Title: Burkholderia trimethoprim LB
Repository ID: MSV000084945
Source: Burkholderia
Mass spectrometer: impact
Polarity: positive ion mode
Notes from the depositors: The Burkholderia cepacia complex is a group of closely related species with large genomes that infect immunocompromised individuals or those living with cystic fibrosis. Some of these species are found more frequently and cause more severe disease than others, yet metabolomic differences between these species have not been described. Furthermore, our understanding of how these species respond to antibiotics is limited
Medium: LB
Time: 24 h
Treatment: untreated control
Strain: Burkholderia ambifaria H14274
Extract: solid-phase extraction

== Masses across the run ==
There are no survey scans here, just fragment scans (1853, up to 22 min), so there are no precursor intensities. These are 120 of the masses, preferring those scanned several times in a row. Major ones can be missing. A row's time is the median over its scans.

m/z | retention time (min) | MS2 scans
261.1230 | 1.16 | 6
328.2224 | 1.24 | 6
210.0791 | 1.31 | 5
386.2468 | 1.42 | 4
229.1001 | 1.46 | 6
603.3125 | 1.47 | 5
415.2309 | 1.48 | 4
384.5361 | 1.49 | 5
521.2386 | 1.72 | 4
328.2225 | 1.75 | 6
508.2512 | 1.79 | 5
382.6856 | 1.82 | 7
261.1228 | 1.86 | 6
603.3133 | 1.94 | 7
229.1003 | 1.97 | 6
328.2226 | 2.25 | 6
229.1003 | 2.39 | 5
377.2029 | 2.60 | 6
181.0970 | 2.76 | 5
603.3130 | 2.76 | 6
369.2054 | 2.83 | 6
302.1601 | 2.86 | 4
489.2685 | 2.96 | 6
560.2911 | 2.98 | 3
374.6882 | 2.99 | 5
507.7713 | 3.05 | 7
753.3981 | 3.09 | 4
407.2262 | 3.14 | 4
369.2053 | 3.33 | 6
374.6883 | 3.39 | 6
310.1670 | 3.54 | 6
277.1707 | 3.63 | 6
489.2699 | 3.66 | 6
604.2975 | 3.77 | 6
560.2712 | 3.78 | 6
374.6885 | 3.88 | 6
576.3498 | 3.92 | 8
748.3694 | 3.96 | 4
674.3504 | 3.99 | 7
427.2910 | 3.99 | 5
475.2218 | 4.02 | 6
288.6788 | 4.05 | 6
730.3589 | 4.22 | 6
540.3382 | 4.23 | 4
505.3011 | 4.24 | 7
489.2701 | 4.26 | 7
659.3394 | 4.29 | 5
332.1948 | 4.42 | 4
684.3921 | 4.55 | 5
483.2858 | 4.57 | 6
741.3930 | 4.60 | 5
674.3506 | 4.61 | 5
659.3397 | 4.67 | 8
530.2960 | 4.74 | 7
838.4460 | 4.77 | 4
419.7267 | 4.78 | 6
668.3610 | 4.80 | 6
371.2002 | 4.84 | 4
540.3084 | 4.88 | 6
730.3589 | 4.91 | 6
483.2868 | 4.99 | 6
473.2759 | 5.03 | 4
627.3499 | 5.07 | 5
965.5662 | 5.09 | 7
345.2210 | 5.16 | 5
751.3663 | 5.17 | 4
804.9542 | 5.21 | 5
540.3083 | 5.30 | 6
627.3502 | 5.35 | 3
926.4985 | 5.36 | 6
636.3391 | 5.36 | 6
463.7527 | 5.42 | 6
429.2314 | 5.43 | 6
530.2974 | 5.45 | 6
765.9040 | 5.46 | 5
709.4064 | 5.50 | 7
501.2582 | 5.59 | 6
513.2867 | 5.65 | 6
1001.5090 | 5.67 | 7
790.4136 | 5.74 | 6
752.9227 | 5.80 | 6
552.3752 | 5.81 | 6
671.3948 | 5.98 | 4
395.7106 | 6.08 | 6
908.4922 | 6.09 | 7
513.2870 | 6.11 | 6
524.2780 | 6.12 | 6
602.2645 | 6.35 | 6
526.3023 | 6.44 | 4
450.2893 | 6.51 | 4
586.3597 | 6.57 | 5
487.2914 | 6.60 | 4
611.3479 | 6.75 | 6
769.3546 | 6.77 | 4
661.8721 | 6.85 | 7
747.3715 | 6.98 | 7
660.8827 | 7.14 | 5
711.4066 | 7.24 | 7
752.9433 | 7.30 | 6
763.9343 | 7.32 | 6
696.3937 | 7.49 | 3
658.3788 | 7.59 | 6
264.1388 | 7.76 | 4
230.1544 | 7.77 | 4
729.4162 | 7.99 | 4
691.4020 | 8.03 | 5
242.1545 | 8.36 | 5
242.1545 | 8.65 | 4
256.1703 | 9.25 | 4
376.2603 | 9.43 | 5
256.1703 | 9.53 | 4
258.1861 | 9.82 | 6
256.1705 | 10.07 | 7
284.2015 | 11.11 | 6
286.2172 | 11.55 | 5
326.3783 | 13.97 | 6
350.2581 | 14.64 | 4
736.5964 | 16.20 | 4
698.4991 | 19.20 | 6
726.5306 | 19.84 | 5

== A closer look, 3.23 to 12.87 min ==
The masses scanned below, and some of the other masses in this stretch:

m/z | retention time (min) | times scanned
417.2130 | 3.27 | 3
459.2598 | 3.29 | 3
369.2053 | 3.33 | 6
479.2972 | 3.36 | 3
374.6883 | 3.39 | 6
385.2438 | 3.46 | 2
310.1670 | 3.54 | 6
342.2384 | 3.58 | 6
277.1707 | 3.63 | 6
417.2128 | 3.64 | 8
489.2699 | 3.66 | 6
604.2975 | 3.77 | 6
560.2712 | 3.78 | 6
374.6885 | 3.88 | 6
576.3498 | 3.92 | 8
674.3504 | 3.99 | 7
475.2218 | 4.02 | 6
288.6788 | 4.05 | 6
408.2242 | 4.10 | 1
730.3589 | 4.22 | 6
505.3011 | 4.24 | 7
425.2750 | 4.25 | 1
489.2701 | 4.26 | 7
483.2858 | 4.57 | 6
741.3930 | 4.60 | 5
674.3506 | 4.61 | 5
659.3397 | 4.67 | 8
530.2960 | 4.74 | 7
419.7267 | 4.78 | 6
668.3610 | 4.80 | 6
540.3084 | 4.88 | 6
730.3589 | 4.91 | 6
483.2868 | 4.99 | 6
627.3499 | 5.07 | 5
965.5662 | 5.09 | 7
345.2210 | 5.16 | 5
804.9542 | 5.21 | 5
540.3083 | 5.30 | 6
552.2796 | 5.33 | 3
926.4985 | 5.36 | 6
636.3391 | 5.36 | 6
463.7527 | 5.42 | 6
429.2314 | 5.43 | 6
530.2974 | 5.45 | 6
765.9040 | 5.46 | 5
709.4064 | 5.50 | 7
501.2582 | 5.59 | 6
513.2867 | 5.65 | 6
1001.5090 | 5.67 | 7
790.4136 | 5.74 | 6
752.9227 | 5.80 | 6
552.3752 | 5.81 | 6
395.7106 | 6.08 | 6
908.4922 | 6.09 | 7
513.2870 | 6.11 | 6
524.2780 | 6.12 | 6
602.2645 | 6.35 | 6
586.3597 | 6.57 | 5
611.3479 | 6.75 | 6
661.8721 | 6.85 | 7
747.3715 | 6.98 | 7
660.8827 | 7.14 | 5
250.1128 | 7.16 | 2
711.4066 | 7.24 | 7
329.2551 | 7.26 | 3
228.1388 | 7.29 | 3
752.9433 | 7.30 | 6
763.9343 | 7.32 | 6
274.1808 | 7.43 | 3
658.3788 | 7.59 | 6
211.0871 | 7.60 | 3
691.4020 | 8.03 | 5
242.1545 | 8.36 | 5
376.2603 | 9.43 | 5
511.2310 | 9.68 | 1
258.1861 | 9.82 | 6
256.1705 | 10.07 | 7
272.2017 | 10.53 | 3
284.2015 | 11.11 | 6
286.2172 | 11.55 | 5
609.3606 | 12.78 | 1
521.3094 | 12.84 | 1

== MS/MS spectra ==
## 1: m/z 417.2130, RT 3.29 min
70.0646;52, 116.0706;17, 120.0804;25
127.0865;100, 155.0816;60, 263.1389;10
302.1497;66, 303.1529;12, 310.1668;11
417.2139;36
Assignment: Ion C21H29N4O5+, likely [M+H]+ of C21H28N4O5; structure open. (p = 0.99).
Peak formulas, by exact mass: 417.2139 C21H29N4O5+ precursor | 310.1668 C16H24NO5+ | 302.1497 C16H20N3O3+ | 263.1389 C14H19N2O3+ | 155.0816 C7H11N2O2+ | 127.0865 C6H11N2O+ | 120.0804 C8H10N+ | 116.0706 C5H10NO2+ | 70.0646 C4H8N+
Candidates for C21H28N4O5 [M+H]+, with the chance of each: NCC(=O)N1CCCC1C(=O)NC(Cc1ccccc1)C(=O)N1CCCC1C(=O)O (in silico), p=0.17 | not listed, p=0.83

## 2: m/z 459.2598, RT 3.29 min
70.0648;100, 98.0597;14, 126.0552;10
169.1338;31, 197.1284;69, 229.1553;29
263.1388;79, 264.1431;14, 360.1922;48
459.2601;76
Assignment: Ion C24H35N4O5+, likely [M+H]+ of C24H34N4O5; structure open. (p = 0.99).
Peak formulas, by exact mass: 459.2601 C24H35N4O5+ precursor | 360.1922 C19H26N3O4+ | 263.1388 C14H19N2O3+ | 229.1553 C11H21N2O3+ | 197.1284 C10H17N2O2+ | 169.1338 C9H17N2O+ | 126.0552 C6H8NO2+ | 98.0597 C5H8NO+ | 70.0648 C4H8N+
Candidates for C24H34N4O5 [M+H]+, with the chance of each: CC(C)C(N)C(=O)N1CCCC1C(=O)N1CCCC1C(=O)NC(Cc1ccccc1)C(=O)O (in silico), p=0.22 | not listed, p=0.78

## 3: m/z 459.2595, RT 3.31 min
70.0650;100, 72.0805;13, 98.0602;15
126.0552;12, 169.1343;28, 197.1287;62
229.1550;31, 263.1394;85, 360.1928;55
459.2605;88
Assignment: Ion C24H35N4O5+, likely [M+H]+ of C24H34N4O5; structure open. (p = 0.99).
Peak formulas, by exact mass: 459.2605 C24H35N4O5+ precursor | 360.1928 C19H26N3O4+ | 263.1394 C14H19N2O3+ | 229.1550 C11H21N2O3+ | 197.1287 C10H17N2O2+ | 169.1343 C9H17N2O+ | 126.0552 C6H8NO2+ | 98.0602 C5H8NO+ | 72.0805 C4H10N+ | 70.0650 C4H8N+
Candidates for C24H34N4O5 [M+H]+, with the chance of each: CC(C)C(N)C(=O)N1CCCC1C(=O)N1CCCC1C(=O)NC(Cc1ccccc1)C(=O)O (in silico), p=0.22 | not listed, p=0.78

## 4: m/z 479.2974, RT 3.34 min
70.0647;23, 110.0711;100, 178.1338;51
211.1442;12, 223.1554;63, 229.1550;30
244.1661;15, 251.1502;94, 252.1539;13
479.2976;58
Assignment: Ion C23H39N6O5+, likely [M+H]+ of C23H38N6O5; structure open. (p = 0.99).
Peak formulas, by exact mass: 479.2976 C23H39N6O5+ precursor | 251.1502 C12H19N4O2+ | 244.1661 C11H22N3O3+ | 229.1550 C11H21N2O3+ | 211.1442 C11H19N2O2+ | 178.1338 C10H16N3+ | 110.0711 C5H8N3+ | 70.0647 C4H8N+

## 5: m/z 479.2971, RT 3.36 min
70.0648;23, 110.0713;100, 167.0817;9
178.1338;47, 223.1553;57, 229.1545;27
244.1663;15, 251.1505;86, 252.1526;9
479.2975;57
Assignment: Ion C23H39N6O5+, likely [M+H]+ of C23H38N6O5; structure open. (p = 0.99).
Peak formulas, by exact mass: 479.2975 C23H39N6O5+ precursor | 251.1505 C12H19N4O2+ | 244.1663 C11H22N3O3+ | 229.1545 C11H21N2O3+ | 178.1338 C10H16N3+ | 167.0817 C8H11N2O2+ | 110.0713 C5H8N3+ | 70.0648 C4H8N+

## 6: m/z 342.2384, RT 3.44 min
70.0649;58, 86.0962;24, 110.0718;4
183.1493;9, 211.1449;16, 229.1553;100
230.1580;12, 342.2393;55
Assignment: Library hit: diprotin A; C17H31N3O4; [M+H]+; C(=O)(NC(C(=O)O)C(C)CC)C1CCCN1C(=O)C(N)C(C)CC. A positional isomer or stereoisomer could give the same spectrum.
Peak formulas, by exact mass: 342.2393 C17H32N3O4+ precursor | 229.1553 C11H21N2O3+ | 211.1449 C11H19N2O2+ | 86.0962 C5H12N+ | 70.0649 C4H8N+

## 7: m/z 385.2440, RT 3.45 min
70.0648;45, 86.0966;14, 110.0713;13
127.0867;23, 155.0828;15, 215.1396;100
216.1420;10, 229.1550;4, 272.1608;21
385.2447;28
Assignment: Ion C18H33N4O5+, likely [M+H]+ of C18H32N4O5; structure open. (p = 0.99).
Peak formulas, by exact mass: 385.2447 C18H33N4O5+ precursor | 272.1608 C12H22N3O4+ | 229.1550 C11H21N2O3+ | 215.1396 C10H19N2O3+ | 155.0828 C7H11N2O2+ | 127.0867 C6H11N2O+ | 110.0713 C5H8N3+ | 86.0966 C5H12N+ | 70.0648 C4H8N+
Candidates for C18H32N4O5 [M+H]+, with the chance of each: CC(C)CC(N)C(=O)NCC(=O)N1CCCC1C(=O)NC(C(=O)O)C(C)C (in silico), p=0.11 | CCC(C)C(N)C(=O)NCC(=O)N1CCCC1C(=O)NC(C(=O)O)C(C)C (in silico), p=0.09 | not listed, p=0.80

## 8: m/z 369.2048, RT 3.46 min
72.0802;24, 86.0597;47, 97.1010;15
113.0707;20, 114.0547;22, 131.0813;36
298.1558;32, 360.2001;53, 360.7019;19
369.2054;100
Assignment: By mass alone: 131.0813 C5H11N2O2+, 114.0547 C5H8NO2+, 113.0707 C5H9N2O+, 97.1010 C7H13+, 86.0597 C4H8NO+, 72.0802 C4H10N+. Formula: undetermined. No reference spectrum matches.

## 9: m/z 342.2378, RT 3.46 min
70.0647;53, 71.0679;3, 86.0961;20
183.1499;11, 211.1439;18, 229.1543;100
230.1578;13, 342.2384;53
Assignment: Ion C17H32N3O4+, likely [M+H]+ of C17H31N3O4; structure open. (p = 0.77).
Peak formulas, by exact mass: 342.2384 C17H32N3O4+ precursor | 229.1543 C11H21N2O3+ | 211.1439 C11H19N2O2+ | 86.0961 C5H12N+ | 70.0647 C4H8N+
Candidates for C17H31N3O4 [M+H]+, with the chance of each: diprotin A, CCC(C)C(N)C(=O)N1CCCC1C(=O)NC(C(=O)O)C(C)CC, p=0.19 | Leu-Pro-Ile, CCC(C)C(NC(=O)C1CCCN1C(=O)C(N)CC(C)C)C(=O)O, p=0.05 | Ile-Pro-Leu, CCC(C)C(N)C(=O)N1CCCC1C(=O)NC(CC(C)C)C(=O)O, p=0.04 | not listed, p=0.72

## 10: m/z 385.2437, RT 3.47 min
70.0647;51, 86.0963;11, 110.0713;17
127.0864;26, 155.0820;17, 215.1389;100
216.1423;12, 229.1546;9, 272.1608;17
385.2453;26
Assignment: Ion C18H33N4O5+, likely [M+H]+ of C18H32N4O5; structure open. (p = 0.99).
Peak formulas, by exact mass: 385.2453 C18H33N4O5+ precursor | 272.1608 C12H22N3O4+ | 229.1546 C11H21N2O3+ | 215.1389 C10H19N2O3+ | 155.0820 C7H11N2O2+ | 127.0864 C6H11N2O+ | 110.0713 C5H8N3+ | 86.0963 C5H12N+ | 70.0647 C4H8N+
Candidates for C18H32N4O5 [M+H]+, with the chance of each: CC(C)CC(N)C(=O)NCC(=O)N1CCCC1C(=O)NC(C(=O)O)C(C)C (in silico), p=0.11 | CCC(C)C(N)C(=O)NCC(=O)N1CCCC1C(=O)NC(C(=O)O)C(C)C (in silico), p=0.09 | not listed, p=0.80

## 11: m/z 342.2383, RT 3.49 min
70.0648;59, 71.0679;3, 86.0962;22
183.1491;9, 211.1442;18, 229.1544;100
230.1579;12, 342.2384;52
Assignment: [M+H]+, C17H31N3O4, CCC(C)C(N)C(=O)N1CCCC1C(=O)NC(C(=O)O)C(C)CC, diprotin A [level 2] Stereochemistry is not determined.
Peak formulas, by exact mass: 342.2384 C17H32N3O4+ precursor | 229.1544 C11H21N2O3+ | 211.1442 C11H19N2O2+ | 86.0962 C5H12N+ | 70.0648 C4H8N+

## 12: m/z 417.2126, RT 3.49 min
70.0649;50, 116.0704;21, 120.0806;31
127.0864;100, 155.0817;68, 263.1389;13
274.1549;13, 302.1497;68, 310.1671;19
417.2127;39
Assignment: Ion C21H29N4O5+, likely [M+H]+ of C21H28N4O5; structure open. (p = 0.99). Likely class: Polypeptides.
Peak formulas, by exact mass: 417.2127 C21H29N4O5+ precursor | 310.1671 C16H24NO5+ | 302.1497 C16H20N3O3+ | 274.1549 C15H20N3O2+ | 263.1389 C14H19N2O3+ | 155.0817 C7H11N2O2+ | 127.0864 C6H11N2O+ | 120.0806 C8H10N+ | 116.0704 C5H10NO2+ | 70.0649 C4H8N+
Candidates for C21H28N4O5 [M+H]+, with the chance of each: NCC(=O)N1CCCC1C(=O)NC(Cc1ccccc1)C(=O)N1CCCC1C(=O)O (in silico), p=0.17 | not listed, p=0.83

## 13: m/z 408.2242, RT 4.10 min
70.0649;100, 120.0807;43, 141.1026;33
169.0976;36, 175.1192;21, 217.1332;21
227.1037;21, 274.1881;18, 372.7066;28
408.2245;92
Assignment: By mass alone: 120.0807 C8H10N+, 70.0649 C4H8N+. Often a marker: 120.0807 (phenylalanine immonium), 70.0649 (proline immonium); isomers are possible. Formula: undetermined. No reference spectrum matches.

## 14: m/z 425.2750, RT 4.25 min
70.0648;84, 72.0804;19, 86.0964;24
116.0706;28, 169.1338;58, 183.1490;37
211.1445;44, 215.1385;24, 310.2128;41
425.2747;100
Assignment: Ion C21H37N4O5+, likely [M+H]+ of C21H36N4O5; structure open. (p = 0.98).
Peak formulas, by exact mass: 425.2747 C21H37N4O5+ precursor | 310.2128 C16H28N3O3+ | 215.1385 C10H19N2O3+ | 211.1445 C11H19N2O2+ | 169.1338 C9H17N2O+ | 116.0706 C5H10NO2+ | 86.0964 C5H12N+ | 72.0804 C4H10N+ | 70.0648 C4H8N+
Candidates for C21H36N4O5 [M+H]+, with the chance of each: CC(C)CC(N)C(=O)N1CCCC1C(=O)NC(C(=O)N1CCCC1C(=O)O)C(C)C (in silico), p=0.11 | CCC(C)C(N)C(=O)N1CCCC1C(=O)NC(C(=O)N1CCCC1C(=O)O)C(C)C (in silico), p=0.03 | not listed, p=0.86

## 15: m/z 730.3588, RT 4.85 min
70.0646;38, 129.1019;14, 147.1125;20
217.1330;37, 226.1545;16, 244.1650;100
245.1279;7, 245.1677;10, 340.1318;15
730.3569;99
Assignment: Ion C35H52N7O8S+, likely [M+H]+ of C35H51N7O8S; structure open. (p = 0.99).
Peak formulas, by exact mass: 730.3569 C35H52N7O8S+ precursor | 245.1279 C14H17N2O2+ | 244.1650 C11H22N3O3+ | 226.1545 C11H20N3O2+ | 217.1330 C13H17N2O+ | 147.1125 C6H15N2O2+ | 129.1019 C6H13N2O+ | 70.0646 C4H8N+

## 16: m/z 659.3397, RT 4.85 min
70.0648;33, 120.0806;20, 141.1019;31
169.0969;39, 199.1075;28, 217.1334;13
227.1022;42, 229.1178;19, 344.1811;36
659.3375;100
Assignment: Ion C32H47N6O9+, likely [M+H]+ of C32H46N6O9; structure open. (p = 0.93).
Peak formulas, by exact mass: 659.3375 C32H47N6O9+ precursor | 344.1811 C15H26N3O6+ | 229.1178 C10H17N2O4+ | 227.1022 C10H15N2O4+ | 217.1334 C13H17N2O+ | 199.1075 C9H15N2O3+ | 169.0969 C8H13N2O2+ | 141.1019 C7H13N2O+ | 120.0806 C8H10N+ | 70.0648 C4H8N+

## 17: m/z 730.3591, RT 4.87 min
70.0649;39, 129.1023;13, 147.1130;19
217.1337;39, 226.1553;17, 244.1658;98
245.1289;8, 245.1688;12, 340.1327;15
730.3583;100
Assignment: Ion C35H52N7O8S+, likely [M+H]+ of C35H51N7O8S; structure open. (p = 0.99).
Peak formulas, by exact mass: 730.3583 C35H52N7O8S+ precursor | 245.1289 C14H17N2O2+ | 244.1658 C11H22N3O3+ | 226.1553 C11H20N3O2+ | 217.1337 C13H17N2O+ | 147.1130 C6H15N2O2+ | 129.1023 C6H13N2O+ | 70.0649 C4H8N+

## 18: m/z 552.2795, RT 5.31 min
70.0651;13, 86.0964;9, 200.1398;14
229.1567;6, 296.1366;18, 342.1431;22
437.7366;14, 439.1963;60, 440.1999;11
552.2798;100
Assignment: Ion C27H39N5NaO6+, likely [M+Na]+ of C27H39N5O6; structure open. (p = 0.92).
Peak formulas, by exact mass: 552.2798 C27H39N5NaO6+ precursor | 229.1567 C14H22NaO+ | 86.0964 C5H12N+ | 70.0651 C4H8N+
Candidates for C27H39N5O6 [M+Na]+, with the chance of each: CCC(C)C(NC(=O)C1CCCN1C(=O)C(Cc1ccccc1)NC(=O)CNC(=O)C1CCCN1)C(=O)O (in silico), p=0.07 | CCC(C)C(NC(=O)C1CCCN1C(=O)C(Cc1ccccc1)NC(=O)C1CCCN1C(=O)CN)C(=O)O, p=0.04 | CC(C)CC(NC(=O)C1CCCN1C(=O)C(Cc1ccccc1)NC(=O)CNC(=O)C1CCCN1)C(=O)O (in silico), p=0.03 | not listed, p=0.86

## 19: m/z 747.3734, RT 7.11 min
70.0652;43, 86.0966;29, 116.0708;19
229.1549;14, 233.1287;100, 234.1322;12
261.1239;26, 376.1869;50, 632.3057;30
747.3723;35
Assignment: Ion C39H51N6O9+, likely [M+H]+ of C39H50N6O9; structure open. (p = 0.98).
Peak formulas, by exact mass: 747.3723 C39H51N6O9+ precursor | 632.3057 C34H42N5O7+ | 376.1869 C19H26N3O5+ | 261.1239 C14H17N2O3+ | 233.1287 C13H17N2O2+ | 229.1549 C11H21N2O3+ | 116.0708 C5H10NO2+ | 86.0966 C5H12N+ | 70.0652 C4H8N+
Candidates for C39H50N6O9 [M+H]+, with the chance of each: CC(C)CC(NC(=O)C(Cc1ccccc1)NC(=O)C1CCC(=O)N1)C(=O)N1CCCC1C(=O)NC(Cc1ccc(O)cc1)C(=O)N1CCCC1C(=O)O (in silico), p=0.16 | not listed, p=0.84

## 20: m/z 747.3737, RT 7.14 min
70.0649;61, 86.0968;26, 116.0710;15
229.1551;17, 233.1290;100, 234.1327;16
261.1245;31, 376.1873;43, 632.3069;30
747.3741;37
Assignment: Ion C39H51N6O9+, likely [M+H]+ of C39H50N6O9; structure open. (p = 0.98).
Peak formulas, by exact mass: 747.3741 C39H51N6O9+ precursor | 632.3069 C34H42N5O7+ | 376.1873 C19H26N3O5+ | 261.1245 C14H17N2O3+ | 233.1290 C13H17N2O2+ | 229.1551 C11H21N2O3+ | 116.0710 C5H10NO2+ | 86.0968 C5H12N+ | 70.0649 C4H8N+
Candidates for C39H50N6O9 [M+H]+, with the chance of each: CC(C)CC(NC(=O)C(Cc1ccccc1)NC(=O)C1CCC(=O)N1)C(=O)N1CCCC1C(=O)NC(Cc1ccc(O)cc1)C(=O)N1CCCC1C(=O)O (in silico), p=0.16 | not listed, p=0.84

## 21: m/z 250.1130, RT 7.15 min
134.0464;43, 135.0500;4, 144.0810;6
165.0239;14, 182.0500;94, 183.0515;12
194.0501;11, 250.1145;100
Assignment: Ion C11H16N5S+, likely [M+H]+ of C11H15N5S; structure open. (p = 0.72).
Peak formulas, by exact mass: 250.1145 C11H16N5S+ precursor | 194.0501 C7H8N5S+ | 182.0500 C6H8N5S+ | 165.0239 C6H5N4S+ | 134.0464 C5H4N5+
Candidates for C11H15N5S [M+H]+, with the chance of each: N-(3-methylbut-2-enyl)-2-methylsulfanyl-7H-purin-6-amine, CSc1nc(NCC=C(C)C)c2[nH]cnc2n1, p=0.41 | not listed, p=0.59

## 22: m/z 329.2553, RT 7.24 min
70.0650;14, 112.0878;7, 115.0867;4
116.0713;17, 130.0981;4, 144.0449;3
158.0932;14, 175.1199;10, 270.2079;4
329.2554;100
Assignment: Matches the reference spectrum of C10:0 N-Acyl Arginine. Formula C16H32N4O3, ion [M+H]+, structure CCCCCCCCCC(=O)NC(CCCN=C(N)N)C(=O)O.
Peak formulas, by exact mass: 329.2554 C16H33N4O3+ precursor | 270.2079 C15H28NO3+ (piece *CCCC(NC(=O)CCCCCCCCC)C(=O)O) | 175.1199 C6H15N4O2+ (piece *NC(CCCN=C(N)N)C(=O)O) | 158.0932 C6H12N3O2+ (piece *C(CCCN=C(N)N)C(=O)O) | 130.0981 C5H12N3O+ | 116.0713 C5H10NO2+ | 115.0867 C5H11N2O+ | 112.0878 C5H10N3+ | 70.0650 C4H8N+

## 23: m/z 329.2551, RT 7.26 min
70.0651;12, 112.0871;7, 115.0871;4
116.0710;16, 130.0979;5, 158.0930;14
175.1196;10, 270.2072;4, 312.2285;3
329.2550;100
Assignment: Neutral formula C16H32N4O3 ([M+H]+); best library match C10:0 N-Acyl Arginine, SMILES CCCCCCCCCC(=O)NC(CCCN=C(N)N)C(=O)O. Regioisomers cannot be ruled out by MS2.
Peak formulas, by exact mass: 329.2550 C16H33N4O3+ precursor | 312.2285 C16H30N3O3+ | 270.2072 C15H28NO3+ (piece *CCCC(NC(=O)CCCCCCCCC)C(=O)O) | 175.1196 C6H15N4O2+ (piece *NC(CCCN=C(N)N)C(=O)O) | 158.0930 C6H12N3O2+ (piece *C(CCCN=C(N)N)C(=O)O) | 130.0979 C5H12N3O+ | 116.0710 C5H10NO2+ | 115.0871 C5H11N2O+ | 112.0871 C5H10N3+ | 70.0651 C4H8N+

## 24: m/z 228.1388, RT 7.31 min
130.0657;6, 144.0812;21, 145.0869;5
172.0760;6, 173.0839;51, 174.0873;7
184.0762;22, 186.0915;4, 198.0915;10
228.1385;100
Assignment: Best formula C15H17NO as [M+H]+; not identified further.
Peak formulas, by exact mass: 228.1385 C15H18NO+ precursor | 198.0915 C13H12NO+ | 186.0915 C12H12NO+ | 184.0762 C12H10NO+ | 173.0839 C11H11NO+• | 172.0760 C11H10NO+ | 144.0812 C10H10N+ | 130.0657 C9H8N+

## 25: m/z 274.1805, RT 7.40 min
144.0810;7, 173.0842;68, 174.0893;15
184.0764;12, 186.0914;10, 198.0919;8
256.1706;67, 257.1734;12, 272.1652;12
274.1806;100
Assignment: Ion C17H24NO2+, likely [M+H]+ of C17H23NO2; structure open. (p = 1.00).
Peak formulas, by exact mass: 274.1806 C17H24NO2+ precursor | 256.1706 C17H22NO+ | 186.0914 C12H12NO+ | 173.0842 C11H11NO+• | 144.0810 C10H10N+
Candidates for C17H23NO2 [M+H]+, with the chance of each: Cc1c(CCCCCCCO)[nH]c2ccccc2c1=O (in silico), p=0.10 | Cc1c(CCCCCC(C)O)[nH]c2ccccc2c1=O (in silico), p=0.03 | not listed, p=0.87

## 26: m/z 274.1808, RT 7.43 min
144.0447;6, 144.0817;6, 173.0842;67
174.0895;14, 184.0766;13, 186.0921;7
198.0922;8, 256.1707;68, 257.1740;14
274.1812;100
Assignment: Ion C17H24NO2+, likely [M+H]+ of C17H23NO2; structure open. (p = 1.00).
Peak formulas, by exact mass: 274.1812 C17H24NO2+ precursor | 256.1707 C17H22NO+ | 186.0921 C12H12NO+ | 173.0842 C11H11NO+• | 144.0817 C10H10N+ | 144.0447 C9H6NO+
Candidates for C17H23NO2 [M+H]+, with the chance of each: Cc1c(CCCCCCCO)[nH]c2ccccc2c1=O (in silico), p=0.10 | Cc1c(CCCCCC(C)O)[nH]c2ccccc2c1=O (in silico), p=0.03 | not listed, p=0.87

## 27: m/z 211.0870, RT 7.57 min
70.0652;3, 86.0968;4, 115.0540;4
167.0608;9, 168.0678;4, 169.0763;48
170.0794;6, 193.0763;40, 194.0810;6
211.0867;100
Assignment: C13H10N2O, seen as [M+H]+; assigned to 1-acetyl beta carboline, CC(=O)c1nccc2c1[nH]c1ccccc12. (p = 0.94).
Peak formulas, by exact mass: 211.0867 C13H11N2O+ precursor | 193.0763 C13H9N2+ | 169.0763 C11H9N2+ | 167.0608 C11H7N2+ | 115.0540 C9H7+
Candidates for C13H10N2O [M+H]+, with the chance of each: 1-acetyl beta carboline, CC(=O)c1nccc2c1[nH]c1ccccc12, p=0.94 | not listed, p=0.06

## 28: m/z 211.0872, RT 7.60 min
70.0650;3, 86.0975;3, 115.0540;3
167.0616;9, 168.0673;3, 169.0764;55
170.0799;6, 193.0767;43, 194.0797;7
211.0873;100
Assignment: C13H10N2O, seen as [M+H]+; assigned to 1-acetyl beta carboline, CC(=O)c1nccc2c1[nH]c1ccccc12. (p = 0.94).
Peak formulas, by exact mass: 211.0873 C13H11N2O+ precursor | 193.0767 C13H9N2+ | 169.0764 C11H9N2+ | 167.0616 C11H7N2+ | 115.0540 C9H7+
Candidates for C13H10N2O [M+H]+, with the chance of each: 1-acetyl beta carboline, CC(=O)c1nccc2c1[nH]c1ccccc12, p=0.94 | not listed, p=0.06

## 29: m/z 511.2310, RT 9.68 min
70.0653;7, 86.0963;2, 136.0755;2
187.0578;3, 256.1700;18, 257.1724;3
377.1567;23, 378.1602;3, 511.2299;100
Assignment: By mass alone: 86.0963 C5H12N+, 70.0653 C4H8N+. Often a marker: 70.0653 (proline immonium); isomers are possible. Formula: undetermined. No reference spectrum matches.

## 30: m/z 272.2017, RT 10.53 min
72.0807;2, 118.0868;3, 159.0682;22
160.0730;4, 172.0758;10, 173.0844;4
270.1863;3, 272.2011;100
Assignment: Composition C18H26NO+; not identified further. Possibly formed in the source. (p = 1.00).
Peak formulas, by exact mass: 272.2011 C18H26NO+ precursor | 173.0844 C11H11NO+• | 172.0758 C11H10NO+ | 159.0682 C10H9NO+• | 72.0807 C4H10N+

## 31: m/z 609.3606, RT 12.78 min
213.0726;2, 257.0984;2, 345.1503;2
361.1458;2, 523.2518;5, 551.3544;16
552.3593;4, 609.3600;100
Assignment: Ion C31H54NaO10+, likely [M+Na]+ of C31H54O10; structure open. (p = 0.91).
Peak formulas, by exact mass: 609.3600 C31H54NaO10+ precursor | 523.2518 C25H40NaO10+ | 361.1458 C14H26NaO9+ | 345.1503 C14H26NaO8+ | 257.0984 C10H18NaO6+ | 213.0726 C8H14NaO5+
Candidates for C31H54O10 [M+Na]+, with the chance of each: CCCCCCCCCc1ccc(OCCOCCOCCOCCOCCOCCOCCOCC(=O)O)cc1, p=0.24 | CCC(C)CCC(CC)c1ccc(OCCOCCOCCOCCOCCOCCOCCOCC(=O)O)cc1, p=0.05 | CCC(C)(C)CC(C)(C)c1ccc(OCCOCCOCCOCCOCCOCCOCCOCC(=O)O)cc1 (in silico), p=0.04 | CCCCCCC(C)(C)c1ccc(OCCOCCOCCOCCOCCOCCOCCOCC(=O)O)cc1 (in silico), p=0.03 | not listed, p=0.64

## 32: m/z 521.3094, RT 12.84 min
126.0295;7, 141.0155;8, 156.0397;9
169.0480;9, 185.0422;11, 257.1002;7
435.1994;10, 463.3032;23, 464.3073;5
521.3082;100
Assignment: Ion C27H46NaO8+, likely [M+Na]+ of C27H46O8; structure open. (p = 0.93). Likely class: Benzene and substituted derivatives.
Peak formulas, by exact mass: 521.3082 C27H46NaO8+ precursor | 435.1994 C21H32NaO8+ | 257.1002 C10H18NaO6+ | 185.0422 C6H10NaO5+ | 169.0480 C6H10NaO4+ | 141.0155 C4H6NaO4+

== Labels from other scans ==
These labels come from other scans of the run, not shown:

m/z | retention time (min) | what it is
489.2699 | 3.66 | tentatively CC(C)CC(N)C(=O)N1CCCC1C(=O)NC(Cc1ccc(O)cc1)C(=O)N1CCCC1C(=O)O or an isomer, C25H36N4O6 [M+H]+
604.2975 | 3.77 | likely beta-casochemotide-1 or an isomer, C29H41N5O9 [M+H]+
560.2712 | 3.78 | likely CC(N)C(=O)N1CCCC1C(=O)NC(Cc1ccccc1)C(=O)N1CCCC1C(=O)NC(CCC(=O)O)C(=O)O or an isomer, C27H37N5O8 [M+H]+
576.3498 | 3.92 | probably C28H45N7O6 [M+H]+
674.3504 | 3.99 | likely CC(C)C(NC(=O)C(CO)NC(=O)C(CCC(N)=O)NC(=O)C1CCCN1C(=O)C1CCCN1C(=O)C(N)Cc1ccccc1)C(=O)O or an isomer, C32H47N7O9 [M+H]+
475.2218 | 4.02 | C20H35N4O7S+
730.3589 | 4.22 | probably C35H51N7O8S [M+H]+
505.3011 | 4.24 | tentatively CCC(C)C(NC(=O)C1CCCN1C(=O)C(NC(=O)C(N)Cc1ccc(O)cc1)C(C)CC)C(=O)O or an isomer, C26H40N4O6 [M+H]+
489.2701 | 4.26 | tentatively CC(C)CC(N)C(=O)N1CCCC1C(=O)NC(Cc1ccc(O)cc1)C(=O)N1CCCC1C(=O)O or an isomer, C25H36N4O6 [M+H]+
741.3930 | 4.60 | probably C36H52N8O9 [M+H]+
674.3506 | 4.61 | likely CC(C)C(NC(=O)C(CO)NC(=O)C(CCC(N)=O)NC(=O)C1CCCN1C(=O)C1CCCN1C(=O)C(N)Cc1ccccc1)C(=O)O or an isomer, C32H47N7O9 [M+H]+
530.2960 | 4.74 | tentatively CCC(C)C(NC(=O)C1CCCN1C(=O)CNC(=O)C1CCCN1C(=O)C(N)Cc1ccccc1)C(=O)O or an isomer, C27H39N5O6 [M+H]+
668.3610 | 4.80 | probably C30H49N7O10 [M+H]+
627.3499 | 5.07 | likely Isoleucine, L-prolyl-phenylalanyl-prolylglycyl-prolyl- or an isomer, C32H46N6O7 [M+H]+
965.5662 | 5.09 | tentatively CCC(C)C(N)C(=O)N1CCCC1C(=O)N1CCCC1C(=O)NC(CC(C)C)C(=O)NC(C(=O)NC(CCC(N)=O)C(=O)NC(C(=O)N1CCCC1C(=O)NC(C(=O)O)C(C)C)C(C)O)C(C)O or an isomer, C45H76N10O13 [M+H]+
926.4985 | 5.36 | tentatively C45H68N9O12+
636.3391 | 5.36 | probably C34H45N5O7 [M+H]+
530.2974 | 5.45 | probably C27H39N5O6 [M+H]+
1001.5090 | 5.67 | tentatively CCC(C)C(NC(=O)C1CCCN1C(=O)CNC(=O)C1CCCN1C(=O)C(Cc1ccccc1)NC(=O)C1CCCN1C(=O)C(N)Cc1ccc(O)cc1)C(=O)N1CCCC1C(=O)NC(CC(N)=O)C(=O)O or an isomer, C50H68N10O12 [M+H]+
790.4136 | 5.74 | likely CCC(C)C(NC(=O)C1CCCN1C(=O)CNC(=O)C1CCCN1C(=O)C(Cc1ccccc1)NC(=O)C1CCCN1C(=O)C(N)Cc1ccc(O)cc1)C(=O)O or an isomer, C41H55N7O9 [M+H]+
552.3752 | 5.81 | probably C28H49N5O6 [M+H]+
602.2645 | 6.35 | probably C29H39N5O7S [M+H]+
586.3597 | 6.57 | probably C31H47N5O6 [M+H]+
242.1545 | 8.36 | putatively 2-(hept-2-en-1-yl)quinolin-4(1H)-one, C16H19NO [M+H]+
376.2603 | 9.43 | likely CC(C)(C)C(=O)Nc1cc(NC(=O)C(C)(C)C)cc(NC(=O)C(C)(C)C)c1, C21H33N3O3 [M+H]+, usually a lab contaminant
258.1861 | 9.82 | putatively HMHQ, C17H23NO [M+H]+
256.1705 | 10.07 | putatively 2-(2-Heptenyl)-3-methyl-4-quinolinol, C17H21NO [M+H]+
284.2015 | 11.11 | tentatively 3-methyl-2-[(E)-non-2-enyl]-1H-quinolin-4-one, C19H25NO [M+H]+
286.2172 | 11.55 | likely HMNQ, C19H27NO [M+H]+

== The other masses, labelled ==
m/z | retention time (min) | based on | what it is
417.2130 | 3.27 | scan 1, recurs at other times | probably C21H28N4O5 [M+H]+ (perhaps background, or a peak's tail)
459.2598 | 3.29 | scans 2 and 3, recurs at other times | probably C24H34N4O5 [M+H]+ (perhaps background, or a peak's tail)
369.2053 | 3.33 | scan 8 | unknown
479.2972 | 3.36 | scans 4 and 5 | probably C23H38N6O5 [M+H]+
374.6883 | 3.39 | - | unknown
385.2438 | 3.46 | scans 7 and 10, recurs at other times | probably C18H32N4O5 [M+H]+ (perhaps background, or a peak's tail)
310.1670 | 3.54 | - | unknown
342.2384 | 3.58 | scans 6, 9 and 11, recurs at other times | putatively diprotin A or an isomer, C17H31N3O4 [M+H]+ (perhaps background, or a peak's tail)
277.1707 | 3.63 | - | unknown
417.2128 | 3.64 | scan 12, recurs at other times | probably C21H28N4O5 [M+H]+ (perhaps background, or a peak's tail)
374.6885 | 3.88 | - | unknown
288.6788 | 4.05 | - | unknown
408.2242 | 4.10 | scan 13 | unknown
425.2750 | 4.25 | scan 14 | probably C21H36N4O5 [M+H]+
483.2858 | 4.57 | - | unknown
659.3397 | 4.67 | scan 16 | probably C32H46N6O9 [M+H]+
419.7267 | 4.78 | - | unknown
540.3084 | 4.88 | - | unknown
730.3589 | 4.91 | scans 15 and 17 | probably C35H51N7O8S [M+H]+
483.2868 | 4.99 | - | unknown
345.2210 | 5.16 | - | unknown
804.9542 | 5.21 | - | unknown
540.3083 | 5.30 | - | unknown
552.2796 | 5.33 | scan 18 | probably C27H39N5O6 [M+Na]+
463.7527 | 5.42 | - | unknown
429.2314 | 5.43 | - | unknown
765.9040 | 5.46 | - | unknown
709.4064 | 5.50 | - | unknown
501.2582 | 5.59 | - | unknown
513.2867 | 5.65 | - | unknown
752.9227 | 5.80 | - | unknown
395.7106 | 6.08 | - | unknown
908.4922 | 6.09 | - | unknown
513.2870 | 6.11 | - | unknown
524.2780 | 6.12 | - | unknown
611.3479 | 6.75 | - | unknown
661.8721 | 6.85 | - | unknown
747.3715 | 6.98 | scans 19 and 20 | probably C39H50N6O9 [M+H]+
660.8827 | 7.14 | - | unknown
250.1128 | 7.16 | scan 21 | probably C11H15N5S [M+H]+
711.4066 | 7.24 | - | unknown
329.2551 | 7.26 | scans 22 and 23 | putatively C10:0 N-Acyl Arginine, C16H32N4O3 [M+H]+
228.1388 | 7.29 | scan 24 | probably C15H17NO [M+H]+
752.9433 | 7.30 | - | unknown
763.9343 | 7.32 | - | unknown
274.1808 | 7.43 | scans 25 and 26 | probably C17H23NO2 [M+H]+
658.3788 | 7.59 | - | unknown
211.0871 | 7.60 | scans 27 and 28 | 1-acetyl beta carboline, C13H10N2O [M+H]+
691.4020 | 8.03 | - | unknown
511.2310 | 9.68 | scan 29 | unknown
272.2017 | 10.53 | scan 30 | C18H26NO+
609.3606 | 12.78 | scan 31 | probably C31H54O10 [M+Na]+
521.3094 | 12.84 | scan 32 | probably C27H46O8 [M+Na]+